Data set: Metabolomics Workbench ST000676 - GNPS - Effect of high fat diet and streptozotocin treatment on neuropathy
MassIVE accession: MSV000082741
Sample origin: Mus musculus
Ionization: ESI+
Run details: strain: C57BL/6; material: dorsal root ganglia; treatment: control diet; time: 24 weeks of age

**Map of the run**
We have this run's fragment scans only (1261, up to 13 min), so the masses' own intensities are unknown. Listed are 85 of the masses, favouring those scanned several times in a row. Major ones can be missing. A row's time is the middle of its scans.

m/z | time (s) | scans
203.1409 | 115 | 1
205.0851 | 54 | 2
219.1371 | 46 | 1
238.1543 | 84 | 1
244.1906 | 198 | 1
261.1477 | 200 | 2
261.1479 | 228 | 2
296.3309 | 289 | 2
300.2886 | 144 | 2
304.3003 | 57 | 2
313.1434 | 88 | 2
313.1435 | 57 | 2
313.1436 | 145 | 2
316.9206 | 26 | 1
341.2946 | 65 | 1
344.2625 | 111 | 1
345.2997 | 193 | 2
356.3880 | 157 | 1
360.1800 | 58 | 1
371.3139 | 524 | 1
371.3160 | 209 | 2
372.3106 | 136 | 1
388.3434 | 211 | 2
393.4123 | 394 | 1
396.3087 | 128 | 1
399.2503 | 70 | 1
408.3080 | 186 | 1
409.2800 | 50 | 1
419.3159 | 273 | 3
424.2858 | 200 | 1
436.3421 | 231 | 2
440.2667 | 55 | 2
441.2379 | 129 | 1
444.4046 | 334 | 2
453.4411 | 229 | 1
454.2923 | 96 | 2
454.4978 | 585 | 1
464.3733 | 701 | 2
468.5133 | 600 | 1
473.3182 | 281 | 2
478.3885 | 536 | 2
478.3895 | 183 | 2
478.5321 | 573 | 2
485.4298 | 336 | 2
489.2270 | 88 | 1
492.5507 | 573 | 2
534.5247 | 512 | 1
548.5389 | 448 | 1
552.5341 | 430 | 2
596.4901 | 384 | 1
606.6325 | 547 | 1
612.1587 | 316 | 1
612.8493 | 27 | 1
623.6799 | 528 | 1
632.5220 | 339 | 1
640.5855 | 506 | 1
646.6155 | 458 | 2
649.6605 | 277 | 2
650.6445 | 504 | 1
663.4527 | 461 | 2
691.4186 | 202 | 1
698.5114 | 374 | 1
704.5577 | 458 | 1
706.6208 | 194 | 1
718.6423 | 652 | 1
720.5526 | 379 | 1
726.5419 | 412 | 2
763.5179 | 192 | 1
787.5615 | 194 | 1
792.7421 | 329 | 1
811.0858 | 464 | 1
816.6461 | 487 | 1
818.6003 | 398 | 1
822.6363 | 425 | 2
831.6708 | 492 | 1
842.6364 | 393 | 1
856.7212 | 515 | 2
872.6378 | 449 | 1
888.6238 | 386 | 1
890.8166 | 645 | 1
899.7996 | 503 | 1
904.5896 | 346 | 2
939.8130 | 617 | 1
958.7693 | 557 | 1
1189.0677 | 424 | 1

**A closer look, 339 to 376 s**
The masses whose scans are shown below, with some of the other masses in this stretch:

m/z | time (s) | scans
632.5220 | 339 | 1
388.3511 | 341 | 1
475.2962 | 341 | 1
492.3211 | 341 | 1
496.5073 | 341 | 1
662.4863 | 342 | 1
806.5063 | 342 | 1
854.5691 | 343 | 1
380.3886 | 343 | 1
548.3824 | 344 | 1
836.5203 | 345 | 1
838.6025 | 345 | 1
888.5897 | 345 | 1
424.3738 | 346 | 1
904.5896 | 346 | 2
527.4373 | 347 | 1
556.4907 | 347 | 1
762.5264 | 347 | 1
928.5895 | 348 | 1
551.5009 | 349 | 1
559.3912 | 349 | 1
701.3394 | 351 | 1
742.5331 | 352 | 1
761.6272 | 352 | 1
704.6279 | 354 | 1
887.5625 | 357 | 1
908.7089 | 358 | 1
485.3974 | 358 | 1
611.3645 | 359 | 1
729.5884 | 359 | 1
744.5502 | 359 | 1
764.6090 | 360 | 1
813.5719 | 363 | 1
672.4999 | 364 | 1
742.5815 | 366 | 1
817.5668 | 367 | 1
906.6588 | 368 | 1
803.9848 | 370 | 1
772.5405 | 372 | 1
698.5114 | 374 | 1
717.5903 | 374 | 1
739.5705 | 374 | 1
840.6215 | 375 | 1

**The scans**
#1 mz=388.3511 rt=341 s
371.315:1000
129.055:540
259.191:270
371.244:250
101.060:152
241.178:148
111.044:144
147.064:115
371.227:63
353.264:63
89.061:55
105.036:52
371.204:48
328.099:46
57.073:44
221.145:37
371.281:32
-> Small ions: 129.055 C6H9O3+, 111.044 C6H7O2+.

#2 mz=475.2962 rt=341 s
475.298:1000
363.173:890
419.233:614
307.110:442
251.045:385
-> [M+H]+ of C28H43O4P; best candidate, uncertain: bis(2,4-ditert-butylphenyl) hydrogen phosphate, CC(C)(C)c1ccc(OP(=O)(O)Oc2ccc(C(C)(C)C)cc2C(C)(C)C)c(C(C)(C)C)c1. Confidence 0.59.
Peak assignments: 251.045: C12H12O4P+ | 307.110: C16H20O4P+ | 363.173: C20H28O4P+ | 419.233: C24H36O4P+ loss of C4H8 | 475.298: C28H44O4P+ precursor
Possible structures for C28H43O4P [M+H]+ (probability): bis(2,4-ditert-butylphenyl) hydrogen phosphate, CC(C)(C)c1ccc(OP(=O)(O)Oc2ccc(C(C)(C)C)cc2C(C)(C)C)c(C(C)(C)C)c1 (0.59) | something else (0.41)

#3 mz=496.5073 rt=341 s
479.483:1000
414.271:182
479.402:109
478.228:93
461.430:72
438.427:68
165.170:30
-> Best ion formula, uncertain: C32H66NO2+. This scan alone may not settle the call. Confidence 0.90.
Peak assignments: 479.483: C32H63O2+ loss of NH3

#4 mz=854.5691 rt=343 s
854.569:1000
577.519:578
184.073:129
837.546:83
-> Best ion formula, uncertain: C43H85NO13P+. Confidence 0.59.
Peak assignments: 184.073: C5H15NO4P+ | 577.519: C37H69O4+ | 837.546: C43H82O13P+ loss of NH3 | 854.569: C43H85NO13P+ precursor

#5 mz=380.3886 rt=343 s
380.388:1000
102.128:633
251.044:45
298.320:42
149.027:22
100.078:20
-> Tentative formulas, best first: C25H50NO+ 0.57. If right, neutral C25H49NO, [M+H]+. Small ions: 102.128 C6H16N+.

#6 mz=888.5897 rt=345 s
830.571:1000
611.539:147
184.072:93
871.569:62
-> A weak lead: PI O-38:5, C47H83O12P, [M+NH4]+. This scan alone may not settle the call. Confidence 0.65.
Peak assignments: 184.072: C5H15NO4P+ | 611.539: C41H71O3+ | 830.571: C45H83O11P+• | 871.569: C47H84O12P+ loss of NH3

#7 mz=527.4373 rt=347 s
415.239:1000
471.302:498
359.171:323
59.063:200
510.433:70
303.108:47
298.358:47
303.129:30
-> Best ion formula, uncertain: C30H59N2O5+. Another ion of the same compound would help confirm this.

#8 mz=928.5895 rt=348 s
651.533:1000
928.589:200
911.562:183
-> A weak lead: PI 40:6, C49H83O13P, [M+NH4]+. Confidence 0.58.
Peak assignments: 911.562: C49H84O13P+ loss of NH3 | 928.589: C49H87NO13P+ precursor

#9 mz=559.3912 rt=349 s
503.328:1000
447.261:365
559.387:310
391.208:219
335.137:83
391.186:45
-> Likely formula C34H55O4P ([M+H]+, ion C34H56O4P+). This scan alone may not settle the call. Confidence 0.72.
Peak assignments: 503.328: C30H48O4P+ loss of C4H8 | 559.387: C34H56O4P+ precursor

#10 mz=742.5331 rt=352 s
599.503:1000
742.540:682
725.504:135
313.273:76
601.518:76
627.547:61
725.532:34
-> [M+NH4]+ of C41H73O8P; a weak lead is CCCCCC=CCC=CCC=CCC=CCCCC(=O)OC(COC(=O)CCCCCCCCCCCCCCC)COP(=O)(O)OCC or something close to it. Confidence 0.51.
Peak assignments: 313.273: C19H37O3+ | 599.503: C39H67O4+ | 601.518: C39H69O4+ | 627.547: C38H76O4P+ | 742.540: C41H77NO8P+ precursor

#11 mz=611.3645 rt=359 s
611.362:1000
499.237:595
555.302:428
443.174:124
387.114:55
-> Best ion formula, uncertain: C40H52O3P+. Confidence 0.66.
Peak assignments: 387.114: C24H20O3P+ | 443.174: C28H28O3P+ | 499.237: C32H36O3P+ | 555.302: C36H44O3P+ loss of C4H8 | 611.362: C40H52O3P+ precursor
Possible structures for C40H51O3P [M+H]+ (probability): CC(C)(C)c1ccc(OP(Oc2ccc(-c3ccccc3)cc2)Oc2ccc(C(C)(C)C)cc2C(C)(C)C)c(C(C)(C)C)c1 (in silico) (0.10) | something else (0.90)

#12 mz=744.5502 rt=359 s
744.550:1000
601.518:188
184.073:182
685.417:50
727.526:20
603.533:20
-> Best ion formula, uncertain: C41H79NO8P+. Confidence 0.77.
Peak assignments: 184.073: C5H15NO4P+ | 601.518: C39H69O4+ | 603.533: C39H71O4+ | 727.526: C41H76O8P+ loss of NH3 | 744.550: C41H79NO8P+ precursor

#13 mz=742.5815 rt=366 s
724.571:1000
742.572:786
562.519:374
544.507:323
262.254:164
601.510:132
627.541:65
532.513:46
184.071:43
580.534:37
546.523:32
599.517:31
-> Losses from the precursor: H2O to 724.571, C6H12O6 to 562.519.

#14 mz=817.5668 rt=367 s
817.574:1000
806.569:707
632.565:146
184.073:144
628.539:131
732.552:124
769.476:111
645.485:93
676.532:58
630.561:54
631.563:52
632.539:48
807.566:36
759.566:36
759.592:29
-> Best ion formula, uncertain: C43H82N2O10P+. Another ion of the same compound would help confirm this.

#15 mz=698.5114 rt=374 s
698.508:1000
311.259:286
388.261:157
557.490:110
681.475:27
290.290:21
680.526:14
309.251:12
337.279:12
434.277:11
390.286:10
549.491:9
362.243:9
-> A weak lead: PE O-34:4, C39H72NO7P, [M+H]+. Confidence 0.64.
Peak assignments: 311.259: C19H35O3+ | 388.261: C20H39NO4P+ | 557.490: C37H65O3+ | 698.508: C39H73NO7P+ precursor

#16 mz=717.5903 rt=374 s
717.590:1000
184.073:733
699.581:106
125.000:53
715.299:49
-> Lipid: SM 35:1;O2 (C40H81N2O6P, [M+H]+). Sum composition; the individual chains are not resolved.
Peak assignments: 125.000: C2H6O4P+ | 184.073: C5H15NO4P+ | 699.581: C40H80N2O5P+ loss of H2O | 717.590: C40H82N2O6P+ precursor

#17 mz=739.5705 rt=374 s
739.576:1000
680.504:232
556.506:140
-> Elutes with scan 16, and the two masses fit one molecule, C40H81N2O6P, as [M+H]+ there and [M+Na]+ here. The ion is then C40H81N2NaO6P+.

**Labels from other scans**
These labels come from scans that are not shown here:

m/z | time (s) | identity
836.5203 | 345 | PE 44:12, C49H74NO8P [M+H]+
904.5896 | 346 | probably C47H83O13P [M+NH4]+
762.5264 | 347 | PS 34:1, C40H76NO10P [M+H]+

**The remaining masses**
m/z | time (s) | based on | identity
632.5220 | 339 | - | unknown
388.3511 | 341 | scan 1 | unknown
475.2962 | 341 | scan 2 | tentatively bis(2,4-ditert-butylphenyl) hydrogen phosphate, C28H43O4P [M+H]+, usually a lab contaminant
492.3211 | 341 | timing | probably [M+NH4]+ of the molecule that gives 475.2962 (C28H43O4P), usually a lab contaminant
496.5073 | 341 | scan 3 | tentatively C32H66NO2+
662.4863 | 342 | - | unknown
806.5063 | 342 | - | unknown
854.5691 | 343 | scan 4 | tentatively C43H85NO13P+
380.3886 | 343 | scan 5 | unknown
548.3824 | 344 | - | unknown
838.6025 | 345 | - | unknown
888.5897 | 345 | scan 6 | tentatively PI O-38:5, C47H83O12P [M+NH4]+
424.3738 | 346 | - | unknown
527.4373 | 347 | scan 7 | tentatively C30H59N2O5+
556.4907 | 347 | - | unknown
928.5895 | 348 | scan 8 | tentatively PI 40:6, C49H83O13P [M+NH4]+
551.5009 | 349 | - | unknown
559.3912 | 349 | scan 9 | probably C34H55O4P [M+H]+
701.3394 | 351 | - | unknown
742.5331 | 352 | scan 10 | tentatively CCCCCC=CCC=CCC=CCC=CCCCC(=O)OC(COC(=O)CCCCCCCCCCCCCCC)COP(=O)(O)OCC or an isomer, C41H73O8P [M+NH4]+
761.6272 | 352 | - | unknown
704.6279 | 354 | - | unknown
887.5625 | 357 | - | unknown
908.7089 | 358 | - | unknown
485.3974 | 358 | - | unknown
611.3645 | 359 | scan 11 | tentatively C40H52O3P+
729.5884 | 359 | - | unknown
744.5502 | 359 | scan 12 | tentatively C41H79NO8P+
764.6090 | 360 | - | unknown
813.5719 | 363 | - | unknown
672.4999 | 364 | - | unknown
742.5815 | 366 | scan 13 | unknown
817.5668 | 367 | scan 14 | tentatively C43H82N2O10P+
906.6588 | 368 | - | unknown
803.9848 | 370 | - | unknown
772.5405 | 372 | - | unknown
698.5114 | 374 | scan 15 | tentatively PE O-34:4, C39H72NO7P [M+H]+
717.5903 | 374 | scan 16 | SM 35:1;O2, C40H81N2O6P [M+H]+
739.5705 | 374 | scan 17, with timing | probably [M+Na]+ of the molecule that gives 717.5903 (SM 35:1;O2)
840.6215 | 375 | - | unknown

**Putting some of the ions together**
- At 341 s, 2 masses probably come from one molecule, tentatively bis(2,4-ditert-butylphenyl) hydrogen phosphate (C28H43O4P), usually a lab contaminant: 475.2962 [M+H]+ and 492.3211 [M+NH4]+.
- At 374 s, 2 masses probably come from one molecule, SM 35:1;O2 (C40H81N2O6P): 717.5903 [M+H]+ and 739.5705 [M+Na]+.